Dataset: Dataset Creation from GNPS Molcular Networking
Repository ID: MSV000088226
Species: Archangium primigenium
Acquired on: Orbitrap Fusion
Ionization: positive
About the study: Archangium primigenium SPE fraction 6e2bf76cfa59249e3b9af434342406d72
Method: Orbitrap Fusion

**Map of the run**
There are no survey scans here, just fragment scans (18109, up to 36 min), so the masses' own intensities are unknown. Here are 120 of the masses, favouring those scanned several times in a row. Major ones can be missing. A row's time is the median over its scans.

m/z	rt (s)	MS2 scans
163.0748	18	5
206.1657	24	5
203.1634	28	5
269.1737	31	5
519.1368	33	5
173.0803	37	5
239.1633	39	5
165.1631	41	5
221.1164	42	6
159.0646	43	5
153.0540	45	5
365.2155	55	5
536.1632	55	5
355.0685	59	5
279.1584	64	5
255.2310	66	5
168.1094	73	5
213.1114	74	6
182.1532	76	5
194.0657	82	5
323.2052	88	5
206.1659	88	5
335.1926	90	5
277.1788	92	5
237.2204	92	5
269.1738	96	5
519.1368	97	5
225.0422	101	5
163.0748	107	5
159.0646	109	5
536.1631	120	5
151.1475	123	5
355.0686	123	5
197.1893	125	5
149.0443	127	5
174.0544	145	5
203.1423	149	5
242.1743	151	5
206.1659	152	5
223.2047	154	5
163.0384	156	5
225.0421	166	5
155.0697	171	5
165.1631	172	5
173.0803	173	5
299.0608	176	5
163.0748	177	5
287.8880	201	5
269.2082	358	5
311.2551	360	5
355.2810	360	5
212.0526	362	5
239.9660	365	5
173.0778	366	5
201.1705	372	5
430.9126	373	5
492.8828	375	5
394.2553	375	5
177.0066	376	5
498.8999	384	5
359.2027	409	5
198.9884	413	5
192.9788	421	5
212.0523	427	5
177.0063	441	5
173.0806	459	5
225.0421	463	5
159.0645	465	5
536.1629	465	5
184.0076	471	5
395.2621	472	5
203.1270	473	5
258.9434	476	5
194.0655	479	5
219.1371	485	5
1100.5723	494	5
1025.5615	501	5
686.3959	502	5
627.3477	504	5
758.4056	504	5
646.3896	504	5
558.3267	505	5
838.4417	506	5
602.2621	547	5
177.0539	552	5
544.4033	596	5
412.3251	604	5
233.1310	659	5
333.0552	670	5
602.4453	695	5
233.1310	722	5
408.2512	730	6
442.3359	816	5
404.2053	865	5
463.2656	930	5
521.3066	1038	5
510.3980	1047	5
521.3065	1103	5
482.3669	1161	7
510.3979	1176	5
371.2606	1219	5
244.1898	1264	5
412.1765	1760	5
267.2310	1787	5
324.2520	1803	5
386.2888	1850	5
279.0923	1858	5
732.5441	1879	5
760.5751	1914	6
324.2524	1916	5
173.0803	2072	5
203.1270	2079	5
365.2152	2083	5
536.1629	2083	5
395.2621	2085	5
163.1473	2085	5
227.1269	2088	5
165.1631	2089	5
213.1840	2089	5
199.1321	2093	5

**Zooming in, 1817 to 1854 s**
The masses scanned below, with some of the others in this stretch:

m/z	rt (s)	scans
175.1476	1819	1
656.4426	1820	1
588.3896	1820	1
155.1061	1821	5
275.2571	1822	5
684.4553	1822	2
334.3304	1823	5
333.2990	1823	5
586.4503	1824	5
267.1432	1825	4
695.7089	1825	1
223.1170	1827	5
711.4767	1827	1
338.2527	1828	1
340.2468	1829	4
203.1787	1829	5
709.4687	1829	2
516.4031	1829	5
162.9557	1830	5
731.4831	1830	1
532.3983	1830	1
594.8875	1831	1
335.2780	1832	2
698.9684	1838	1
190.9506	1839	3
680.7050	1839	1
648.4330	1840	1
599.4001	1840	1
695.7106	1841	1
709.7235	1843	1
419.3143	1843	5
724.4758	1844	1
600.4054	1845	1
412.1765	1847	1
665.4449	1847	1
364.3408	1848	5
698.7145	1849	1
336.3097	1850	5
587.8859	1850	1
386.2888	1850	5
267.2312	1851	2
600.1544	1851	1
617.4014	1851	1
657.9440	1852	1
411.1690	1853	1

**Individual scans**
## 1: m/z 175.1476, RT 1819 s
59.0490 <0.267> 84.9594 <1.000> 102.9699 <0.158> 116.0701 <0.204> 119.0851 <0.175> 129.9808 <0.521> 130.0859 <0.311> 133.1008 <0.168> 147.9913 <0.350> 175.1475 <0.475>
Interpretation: Ion formula C13H19+; adduct and structure open. Another ion of the same compound would help confirm this. Some main peaks are unassigned, so the spectrum may be mixed.

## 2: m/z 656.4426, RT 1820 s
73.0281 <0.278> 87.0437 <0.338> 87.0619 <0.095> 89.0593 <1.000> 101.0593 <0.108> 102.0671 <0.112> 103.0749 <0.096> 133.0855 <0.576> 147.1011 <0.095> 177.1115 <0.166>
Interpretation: Fragments with one fitting formula: 147.1011 C7H15O3+, 103.0749 C5H11O2+, 101.0593 C5H9O2+, 89.0593 C4H9O2+, 87.0437 C4H7O2+, 73.0281 C3H5O2+. Often a marker: 89.0593 (polyethylene glycol unit); isomers are possible.

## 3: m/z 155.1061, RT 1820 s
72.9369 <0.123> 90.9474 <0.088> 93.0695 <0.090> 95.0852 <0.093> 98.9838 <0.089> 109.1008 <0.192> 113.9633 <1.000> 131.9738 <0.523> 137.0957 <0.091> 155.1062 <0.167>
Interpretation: C9H15O2+; most likely C9H14O2 as [M+H]+. No structure assigned. Some main peaks are unassigned, so the spectrum may be mixed.

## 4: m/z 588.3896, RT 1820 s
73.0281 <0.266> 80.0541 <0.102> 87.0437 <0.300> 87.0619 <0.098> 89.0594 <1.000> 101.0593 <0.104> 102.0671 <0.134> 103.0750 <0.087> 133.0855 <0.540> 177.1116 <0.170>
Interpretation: Fragments with one fitting formula: 103.0750 C5H11O2+, 101.0593 C5H9O2+, 89.0594 C4H9O2+, 87.0437 C4H7O2+, 73.0281 C3H5O2+. Often a marker: 89.0594 (polyethylene glycol unit); isomers are possible.

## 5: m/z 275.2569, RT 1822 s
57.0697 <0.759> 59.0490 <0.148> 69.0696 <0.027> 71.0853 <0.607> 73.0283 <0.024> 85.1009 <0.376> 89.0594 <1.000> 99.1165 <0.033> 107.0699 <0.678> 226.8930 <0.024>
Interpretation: Likely 2-(2-dodecoxyethoxy)ethanol, CCCCCCCCCCCCOCCOCCO or a close isomer (C16H34O3, [M+H]+). (p = 0.77). Likely class: Organooxygen compounds.
Assigned peaks:
  107.0699 = C4H11O3+ (C12H24 lost)
  85.1009 = C6H13+ (C10H22O3 lost)
  71.0853 = C5H11+
  59.0490 = C3H7O+
  57.0697 = C4H9+

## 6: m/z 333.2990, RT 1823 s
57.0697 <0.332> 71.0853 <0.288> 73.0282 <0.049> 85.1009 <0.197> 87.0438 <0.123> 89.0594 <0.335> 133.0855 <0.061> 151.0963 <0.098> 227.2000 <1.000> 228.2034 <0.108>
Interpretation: Ion formula C19H41O4+; adduct and structure open. (p = 0.98).
Assigned peaks:
  151.0963 = C6H15O4+ (C13H26 lost)
  87.0438 = C4H7O2+
  85.1009 = C6H13+
  73.0282 = C3H5O2+
  71.0853 = C5H11+
  57.0697 = C4H9+

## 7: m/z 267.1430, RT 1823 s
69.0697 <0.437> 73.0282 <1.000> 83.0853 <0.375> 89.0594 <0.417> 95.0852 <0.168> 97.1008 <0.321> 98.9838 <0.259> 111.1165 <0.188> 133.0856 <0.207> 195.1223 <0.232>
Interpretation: C11H23O7+; most likely C11H22O7 as [M+H]+. No structure assigned. (p = 0.77).
Assigned peaks:
  195.1223 = C8H19O5+ (C3H4O2 lost)
  111.1165 = C8H15+ (C3H8O7 lost)
  97.1008 = C7H13+ (C4H10O7 lost)
  95.0852 = C7H11+
  89.0594 = C4H9O2+ (C7H14O5 lost)
  83.0853 = C6H11+ (C5H12O7 lost)
  73.0282 = C3H5O2+ (C8H18O5 lost)
  69.0697 = C5H9+ (C6H14O7 lost)

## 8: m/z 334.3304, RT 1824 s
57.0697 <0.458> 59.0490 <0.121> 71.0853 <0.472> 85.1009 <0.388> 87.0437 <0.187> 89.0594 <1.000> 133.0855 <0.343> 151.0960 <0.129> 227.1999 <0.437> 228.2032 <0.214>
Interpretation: C19H44NO3+; most likely C19H40O3 as [M+NH4]+. No structure assigned. (p = 0.80).
Assigned peaks:
  87.0437 = C4H7O2+
  85.1009 = C6H13+
  71.0853 = C5H11+
  59.0490 = C3H7O+
  57.0697 = C4H9+
Chance of each structure for C19H40O3 [M+NH4]+:
  2-(2-pentadecoxyethoxy)ethanol, CCCCCCCCCCCCCCCOCCOCCO, p=0.46
  not listed, p=0.54

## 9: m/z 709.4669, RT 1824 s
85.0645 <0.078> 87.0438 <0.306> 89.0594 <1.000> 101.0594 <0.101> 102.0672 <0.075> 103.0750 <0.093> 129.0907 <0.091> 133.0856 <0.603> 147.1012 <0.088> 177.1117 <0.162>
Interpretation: Fragments with one fitting formula: 147.1012 C7H15O3+, 129.0907 C7H13O2+, 103.0750 C5H11O2+, 101.0594 C5H9O2+, 89.0594 C4H9O2+, 87.0438 C4H7O2+, 85.0645 C5H9O+. Often a marker: 89.0594 (polyethylene glycol unit); isomers are possible.

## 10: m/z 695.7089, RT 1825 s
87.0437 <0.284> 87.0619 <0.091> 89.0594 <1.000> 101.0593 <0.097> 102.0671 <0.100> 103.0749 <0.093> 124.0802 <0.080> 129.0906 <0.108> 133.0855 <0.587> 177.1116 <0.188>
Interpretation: Fragments with one fitting formula: 129.0906 C7H13O2+, 103.0749 C5H11O2+, 101.0593 C5H9O2+, 89.0594 C4H9O2+, 87.0437 C4H7O2+. Often a marker: 89.0594 (polyethylene glycol unit); isomers are possible.

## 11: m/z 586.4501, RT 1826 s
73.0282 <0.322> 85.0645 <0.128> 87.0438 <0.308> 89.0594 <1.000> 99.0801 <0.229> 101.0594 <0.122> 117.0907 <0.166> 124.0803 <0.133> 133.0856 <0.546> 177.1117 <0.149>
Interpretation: Best ion formula, uncertain: C29H64NO10+. (p = 0.52).
Assigned peaks:
  177.1117 = C8H17O4+
  117.0907 = C6H13O2+
  101.0594 = C5H9O2+
  99.0801 = C6H11O+
  89.0594 = C4H9O2+
  87.0438 = C4H7O2+
  85.0645 = C5H9O+
  73.0282 = C3H5O2+

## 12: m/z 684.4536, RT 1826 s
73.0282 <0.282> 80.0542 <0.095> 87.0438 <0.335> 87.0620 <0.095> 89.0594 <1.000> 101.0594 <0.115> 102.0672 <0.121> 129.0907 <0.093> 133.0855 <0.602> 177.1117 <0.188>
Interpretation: Fragments with one fitting formula: 129.0907 C7H13O2+, 101.0594 C5H9O2+, 89.0594 C4H9O2+, 87.0438 C4H7O2+, 73.0282 C3H5O2+. Often a marker: 89.0594 (polyethylene glycol unit); isomers are possible.

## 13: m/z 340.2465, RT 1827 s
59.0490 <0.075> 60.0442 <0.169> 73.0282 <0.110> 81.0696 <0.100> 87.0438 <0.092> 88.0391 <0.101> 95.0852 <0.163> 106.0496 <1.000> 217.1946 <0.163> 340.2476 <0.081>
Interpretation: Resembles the [M+H]+ spectrum of FA 16:2 amide of alanine (m/z 324.2533); the precursor differs by +O. Ion C19H34NO4+, neutral C19H33NO4. Probably an extra oxygen (hydroxylated or oxidized form); the site is not known. The scaffold is a hypothesis.
Assigned peaks:
  340.2476 = precursor
  217.1946 = C16H25+ (C3H9NO4 lost)
  106.0496 = C3H8NO3+
  95.0852 = C7H11+
  81.0696 = C6H9+

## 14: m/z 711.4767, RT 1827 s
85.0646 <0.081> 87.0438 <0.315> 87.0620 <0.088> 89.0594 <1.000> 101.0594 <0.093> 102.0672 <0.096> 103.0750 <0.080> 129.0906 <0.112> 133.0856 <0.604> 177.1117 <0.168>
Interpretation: Fragments with one fitting formula: 129.0906 C7H13O2+, 103.0750 C5H11O2+, 101.0594 C5H9O2+, 89.0594 C4H9O2+, 87.0438 C4H7O2+, 85.0646 C5H9O+. Often a marker: 89.0594 (polyethylene glycol unit); isomers are possible. Candidate ion formulas, none certain: C38H67N2O10+ 0.41.

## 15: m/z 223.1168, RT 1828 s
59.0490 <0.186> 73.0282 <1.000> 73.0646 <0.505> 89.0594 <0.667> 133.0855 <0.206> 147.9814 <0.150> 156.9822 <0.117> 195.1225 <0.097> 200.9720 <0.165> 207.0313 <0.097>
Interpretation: [M+H]+ of C9H18O6; best candidate, uncertain: 2-[2-[2-(2-hydroxyethoxy)ethoxy]ethoxy]ethyl formate, O=COCCOCCOCCOCCO. (p = 0.50).
Assigned peaks:
  195.1225 = C8H19O5+ (CO lost)
  89.0594 = C4H9O2+ (C5H10O4 lost)
  73.0646 = C4H9O+ (C5H10O5 lost)
  73.0282 = C3H5O2+ (C6H14O4 lost)
  59.0490 = C3H7O+ (C6H12O5 lost)
Chance of each structure for C9H18O6 [M+H]+:
  2-[2-[2-(2-hydroxyethoxy)ethoxy]ethoxy]ethyl formate, O=COCCOCCOCCOCCO, p=0.50
  not listed, p=0.50

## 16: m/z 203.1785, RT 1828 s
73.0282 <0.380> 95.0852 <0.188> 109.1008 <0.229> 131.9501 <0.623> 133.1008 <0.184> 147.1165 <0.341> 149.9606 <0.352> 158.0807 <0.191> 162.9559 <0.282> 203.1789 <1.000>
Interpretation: Ion formula C15H23+; adduct and structure open.

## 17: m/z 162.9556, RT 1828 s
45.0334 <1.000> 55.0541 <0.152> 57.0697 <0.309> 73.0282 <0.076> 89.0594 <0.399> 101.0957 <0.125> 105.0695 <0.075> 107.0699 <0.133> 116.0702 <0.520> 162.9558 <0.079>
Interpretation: Unknown.

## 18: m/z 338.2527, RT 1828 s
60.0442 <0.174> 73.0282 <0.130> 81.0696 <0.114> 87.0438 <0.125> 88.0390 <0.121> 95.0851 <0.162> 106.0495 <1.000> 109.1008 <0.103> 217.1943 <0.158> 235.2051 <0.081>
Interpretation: Ion formula C16H36NO6+; adduct and structure open. A better scan would help confirm this. (p = 0.94).
Assigned peaks:
  109.1008 = C8H13+
  95.0851 = C7H11+
  87.0438 = C4H7O2+
  81.0696 = C6H9+
  73.0282 = C3H5O2+

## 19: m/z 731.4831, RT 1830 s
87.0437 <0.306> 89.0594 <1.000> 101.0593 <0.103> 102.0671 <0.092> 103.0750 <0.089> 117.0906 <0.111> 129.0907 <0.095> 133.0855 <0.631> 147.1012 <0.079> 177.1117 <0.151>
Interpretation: Candidate ion formulas, none certain: C39H72O10P+ 0.75. If right, neutral C39H71O10P, [M+H]+. If C39H72O10P+: fragments: 147.1012 C7H15O3+, 129.0907 C7H13O2+, 117.0906 C6H13O2+, 103.0750 C5H11O2+, 101.0593 C5H9O2+, 87.0437 C4H7O2+.

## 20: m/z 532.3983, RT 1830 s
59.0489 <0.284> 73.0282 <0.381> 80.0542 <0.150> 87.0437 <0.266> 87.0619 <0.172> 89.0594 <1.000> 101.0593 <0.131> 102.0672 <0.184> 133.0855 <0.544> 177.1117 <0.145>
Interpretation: Fragments with one fitting formula: 101.0593 C5H9O2+, 89.0594 C4H9O2+, 87.0437 C4H7O2+, 73.0282 C3H5O2+, 59.0489 C3H7O+. Often a marker: 89.0594 (polyethylene glycol unit); isomers are possible.

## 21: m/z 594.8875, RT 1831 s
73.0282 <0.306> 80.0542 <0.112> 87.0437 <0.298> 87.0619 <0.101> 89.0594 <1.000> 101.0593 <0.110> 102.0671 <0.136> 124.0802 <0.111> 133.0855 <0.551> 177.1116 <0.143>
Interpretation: Fragments with one fitting formula: 101.0593 C5H9O2+, 89.0594 C4H9O2+, 87.0437 C4H7O2+, 73.0282 C3H5O2+. Often a marker: 89.0594 (polyethylene glycol unit); isomers are possible.

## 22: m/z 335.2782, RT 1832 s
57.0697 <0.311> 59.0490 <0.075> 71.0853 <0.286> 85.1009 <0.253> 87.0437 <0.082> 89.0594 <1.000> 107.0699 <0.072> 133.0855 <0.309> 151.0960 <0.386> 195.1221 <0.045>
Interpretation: Tentatively 2-[2-[2-(2-decoxyethoxy)ethoxy]ethoxy]ethanol, CCCCCCCCCCOCCOCCOCCOCCO or a related isomer (C18H38O5, [M+H]+). (p = 0.68). Likely class: Organooxygen compounds.
Assigned peaks:
  195.1221 = C8H19O5+ (C10H20 lost)
  151.0960 = C6H15O4+ (C12H24O lost)
  107.0699 = C4H11O3+
  87.0437 = C4H7O2+
  85.1009 = C6H13+
  71.0853 = C5H11+
  59.0490 = C3H7O+
  57.0697 = C4H9+

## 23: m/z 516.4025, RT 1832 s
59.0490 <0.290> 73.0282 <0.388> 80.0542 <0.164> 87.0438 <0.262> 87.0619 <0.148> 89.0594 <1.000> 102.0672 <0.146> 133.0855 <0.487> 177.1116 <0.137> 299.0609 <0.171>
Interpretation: Best ion formula, uncertain: C32H54NO4+. (p = 0.68).
Assigned peaks:
  87.0438 = C4H7O2+
  73.0282 = C3H5O2+
  59.0490 = C3H7O+

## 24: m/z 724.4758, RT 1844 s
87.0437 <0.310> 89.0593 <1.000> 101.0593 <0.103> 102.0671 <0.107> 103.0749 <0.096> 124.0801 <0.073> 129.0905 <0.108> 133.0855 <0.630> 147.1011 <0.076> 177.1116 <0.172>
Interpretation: Fragments with one fitting formula: 147.1011 C7H15O3+, 129.0905 C7H13O2+, 103.0749 C5H11O2+, 101.0593 C5H9O2+, 89.0593 C4H9O2+, 87.0437 C4H7O2+. Often a marker: 89.0593 (polyethylene glycol unit); isomers are possible.

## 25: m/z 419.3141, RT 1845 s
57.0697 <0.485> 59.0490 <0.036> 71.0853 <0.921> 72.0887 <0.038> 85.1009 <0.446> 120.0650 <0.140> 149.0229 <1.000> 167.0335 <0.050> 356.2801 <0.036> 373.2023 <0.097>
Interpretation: Candidate ion formulas, none certain: C26H43O4+ 0.74. If C26H43O4+: peaks explained: 167.0335 C8H7O4+, 149.0229 C8H5O3+, 85.1009 C6H13+, 71.0853 C5H11+, 57.0697 C4H9+. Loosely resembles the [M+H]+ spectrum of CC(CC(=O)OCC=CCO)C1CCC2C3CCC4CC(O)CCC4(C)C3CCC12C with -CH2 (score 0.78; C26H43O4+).

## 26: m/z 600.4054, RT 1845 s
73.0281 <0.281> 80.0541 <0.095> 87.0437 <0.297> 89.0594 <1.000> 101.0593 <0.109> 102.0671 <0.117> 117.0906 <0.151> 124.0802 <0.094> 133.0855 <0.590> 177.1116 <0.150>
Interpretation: Fragments with one fitting formula: 117.0906 C6H13O2+, 101.0593 C5H9O2+, 89.0594 C4H9O2+, 87.0437 C4H7O2+, 73.0281 C3H5O2+. Often a marker: 89.0594 (polyethylene glycol unit); isomers are possible.

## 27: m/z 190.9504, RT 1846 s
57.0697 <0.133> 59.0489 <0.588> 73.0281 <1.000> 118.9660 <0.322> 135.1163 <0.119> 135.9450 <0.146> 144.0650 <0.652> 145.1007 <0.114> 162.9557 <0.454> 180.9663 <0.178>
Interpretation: Neutral losses: CO to 162.9557.

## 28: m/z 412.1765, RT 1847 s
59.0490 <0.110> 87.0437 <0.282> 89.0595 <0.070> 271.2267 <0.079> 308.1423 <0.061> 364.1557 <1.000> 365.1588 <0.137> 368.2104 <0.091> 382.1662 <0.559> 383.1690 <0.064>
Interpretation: Neutral losses: CH2O to 382.1662. Fragments with one fitting formula: 89.0595 C4H9O2+, 87.0437 C4H7O2+, 59.0490 C3H7O+. Candidate ion formulas, none certain: C22H27N3O3P+ 0.37.

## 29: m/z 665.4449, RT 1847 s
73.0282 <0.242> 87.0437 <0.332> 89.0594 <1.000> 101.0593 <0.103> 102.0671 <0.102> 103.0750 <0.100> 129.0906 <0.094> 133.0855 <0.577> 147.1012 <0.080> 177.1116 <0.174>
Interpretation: Fragments with one fitting formula: 147.1012 C7H15O3+, 129.0906 C7H13O2+, 103.0750 C5H11O2+, 101.0593 C5H9O2+, 89.0594 C4H9O2+, 87.0437 C4H7O2+, 73.0282 C3H5O2+. Often a marker: 89.0594 (polyethylene glycol unit); isomers are possible. Candidate ion formulas, none certain: C34H65O12+ 0.45.

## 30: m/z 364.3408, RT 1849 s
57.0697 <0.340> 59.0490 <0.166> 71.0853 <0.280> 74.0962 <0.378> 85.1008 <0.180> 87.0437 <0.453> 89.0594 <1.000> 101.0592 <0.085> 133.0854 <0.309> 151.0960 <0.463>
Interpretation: Best ion formula, uncertain: C20H46NO4+. (p = 0.83).
Assigned peaks:
  151.0960 = C6H15O4+
  101.0592 = C5H9O2+
  87.0437 = C4H7O2+
  85.1008 = C6H13+
  71.0853 = C5H11+
  59.0490 = C3H7O+
  57.0697 = C4H9+

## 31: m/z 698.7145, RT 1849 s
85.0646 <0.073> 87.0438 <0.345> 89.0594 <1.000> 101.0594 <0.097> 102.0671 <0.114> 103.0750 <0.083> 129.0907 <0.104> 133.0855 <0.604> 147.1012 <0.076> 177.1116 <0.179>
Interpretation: Fragments with one fitting formula: 147.1012 C7H15O3+, 129.0907 C7H13O2+, 103.0750 C5H11O2+, 101.0594 C5H9O2+, 89.0594 C4H9O2+, 87.0438 C4H7O2+, 85.0646 C5H9O+. Often a marker: 89.0594 (polyethylene glycol unit); isomers are possible.

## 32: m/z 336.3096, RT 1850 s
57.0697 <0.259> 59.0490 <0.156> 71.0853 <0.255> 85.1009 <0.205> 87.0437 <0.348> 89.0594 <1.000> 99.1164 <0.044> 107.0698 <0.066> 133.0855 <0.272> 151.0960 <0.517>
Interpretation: Tentatively Triethylene Glycol Monododecyl Ether, CCCCCCCCCCCCOCCOCCOCCO or a related isomer (C18H38O4, [M+NH4]+). (p = 0.50). Likely class: Organooxygen compounds.
Assigned peaks:
  151.0960 = C6H15O4+ (C12H27N lost)
  107.0698 = C4H11O3+
  99.1164 = C7H15+
  87.0437 = C4H7O2+
  85.1009 = C6H13+
  71.0853 = C5H11+
  59.0490 = C3H7O+
  57.0697 = C4H9+

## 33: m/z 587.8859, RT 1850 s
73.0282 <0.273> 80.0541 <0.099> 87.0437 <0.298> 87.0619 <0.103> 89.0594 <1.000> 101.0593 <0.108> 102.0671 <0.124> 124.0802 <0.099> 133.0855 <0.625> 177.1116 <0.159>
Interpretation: Fragments with one fitting formula: 101.0593 C5H9O2+, 89.0594 C4H9O2+, 87.0437 C4H7O2+, 73.0282 C3H5O2+. Often a marker: 89.0594 (polyethylene glycol unit); isomers are possible.

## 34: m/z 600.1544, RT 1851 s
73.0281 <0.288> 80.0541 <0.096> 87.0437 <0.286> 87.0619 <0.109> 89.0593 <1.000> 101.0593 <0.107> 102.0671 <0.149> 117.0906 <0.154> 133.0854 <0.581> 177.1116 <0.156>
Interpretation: Candidate ion formulas, none certain: C25H30NO16+ 0.77. If right, neutral C25H26O16, [M+NH4]+. If C25H30NO16+: fragment formulas: 177.1116 C8H17O4+, 117.0906 C6H13O2+, 101.0593 C5H9O2+, 89.0593 C4H9O2+, 87.0437 C4H7O2+, 73.0281 C3H5O2+.

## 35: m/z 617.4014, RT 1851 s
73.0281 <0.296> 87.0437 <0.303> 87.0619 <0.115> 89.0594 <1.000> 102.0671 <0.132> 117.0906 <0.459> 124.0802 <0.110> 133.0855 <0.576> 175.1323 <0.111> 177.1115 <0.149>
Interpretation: Fragments with one fitting formula: 117.0906 C6H13O2+, 89.0594 C4H9O2+, 87.0437 C4H7O2+, 73.0281 C3H5O2+. Often a marker: 89.0594 (polyethylene glycol unit); isomers are possible. Candidate ion formulas, none certain: C36H57O8+ 0.24.

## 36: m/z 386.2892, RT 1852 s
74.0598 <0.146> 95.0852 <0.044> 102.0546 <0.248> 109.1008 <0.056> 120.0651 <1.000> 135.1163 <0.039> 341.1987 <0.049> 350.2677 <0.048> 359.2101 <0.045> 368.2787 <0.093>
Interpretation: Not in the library, but it fragments like 3-hydroxyhexadecanoyl homoserine (CCCCCCCCCCCCCC(O)CC(=O)NC(CCO)C(=O)O) offset by +12.0000 = +C. Formula C21H39NO5, [M+H]+. The formula is firmer than the structure.
Assigned peaks:
  368.2787 = C21H38NO4+ (H2O lost)
  350.2677 = C21H36NO3+ (2 H2O lost)
  135.1163 = C10H15+
  120.0651 = C4H10NO3+
  109.1008 = C8H13+
  102.0546 = C4H8NO2+
  95.0852 = C7H11+
  74.0598 = C3H8NO+

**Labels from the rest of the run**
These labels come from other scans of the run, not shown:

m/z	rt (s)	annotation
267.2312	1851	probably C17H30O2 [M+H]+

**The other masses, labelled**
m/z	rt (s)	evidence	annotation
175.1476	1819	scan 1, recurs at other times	probably C13H19+ (the spectrum may be mixed) (perhaps background, or a peak's tail)
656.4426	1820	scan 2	not assigned
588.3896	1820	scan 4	not assigned
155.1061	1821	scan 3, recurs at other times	probably C9H14O2 [M+H]+ (the spectrum may be mixed) (perhaps background, or a peak's tail)
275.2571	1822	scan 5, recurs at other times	likely 2-(2-dodecoxyethoxy)ethanol or an isomer, C16H34O3 [M+H]+, usually a lab contaminant (perhaps background, or a peak's tail)
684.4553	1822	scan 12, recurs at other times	not assigned (perhaps background, or a peak's tail)
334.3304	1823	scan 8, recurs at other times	probably C19H40O3 [M+NH4]+ (perhaps background, or a peak's tail)
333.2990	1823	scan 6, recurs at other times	C19H41O4+ (perhaps background, or a peak's tail)
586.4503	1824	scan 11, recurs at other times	tentatively C29H64NO10+ (perhaps background, or a peak's tail)
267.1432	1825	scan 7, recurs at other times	probably C11H22O7 [M+H]+ (perhaps background, or a peak's tail)
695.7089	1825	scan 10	not assigned
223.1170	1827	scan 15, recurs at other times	tentatively 2-[2-[2-(2-hydroxyethoxy)ethoxy]ethoxy]ethyl formate, C9H18O6 [M+H]+, usually a lab contaminant (perhaps background, or a peak's tail)
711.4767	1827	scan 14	not assigned
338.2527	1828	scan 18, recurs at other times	probably C16H36NO6+ (perhaps background, or a peak's tail)
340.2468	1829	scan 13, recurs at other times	probably C19H33NO4 [M+H]+ (perhaps background, or a peak's tail)
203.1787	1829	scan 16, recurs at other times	probably C15H23+ (perhaps background, or a peak's tail)
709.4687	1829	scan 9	not assigned
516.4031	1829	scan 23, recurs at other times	tentatively C32H54NO4+ (perhaps background, or a peak's tail)
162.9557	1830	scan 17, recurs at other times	not assigned (perhaps background, or a peak's tail)
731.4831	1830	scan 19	not assigned
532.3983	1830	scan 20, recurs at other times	not assigned (perhaps background, or a peak's tail)
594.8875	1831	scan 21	not assigned
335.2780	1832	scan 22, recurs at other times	tentatively 2-[2-[2-(2-decoxyethoxy)ethoxy]ethoxy]ethanol or an isomer, C18H38O5 [M+H]+, usually a lab contaminant (perhaps background, or a peak's tail)
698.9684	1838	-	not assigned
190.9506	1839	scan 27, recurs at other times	not assigned (perhaps background, or a peak's tail)
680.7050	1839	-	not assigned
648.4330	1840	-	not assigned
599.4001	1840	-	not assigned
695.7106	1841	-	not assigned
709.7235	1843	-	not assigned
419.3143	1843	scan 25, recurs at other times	not assigned (perhaps background, or a peak's tail)
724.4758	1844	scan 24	not assigned
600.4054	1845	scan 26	not assigned
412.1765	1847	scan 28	not assigned
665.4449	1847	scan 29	not assigned
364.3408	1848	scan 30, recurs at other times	tentatively C20H46NO4+ (perhaps background, or a peak's tail)
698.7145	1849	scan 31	not assigned
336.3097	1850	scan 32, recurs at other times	tentatively Triethylene Glycol Monododecyl Ether or an isomer, C18H38O4 [M+NH4]+, usually a lab contaminant (perhaps background, or a peak's tail)
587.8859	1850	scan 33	not assigned
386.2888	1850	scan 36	probably C21H39NO5 [M+H]+
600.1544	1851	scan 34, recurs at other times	not assigned (perhaps background, or a peak's tail)
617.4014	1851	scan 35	not assigned
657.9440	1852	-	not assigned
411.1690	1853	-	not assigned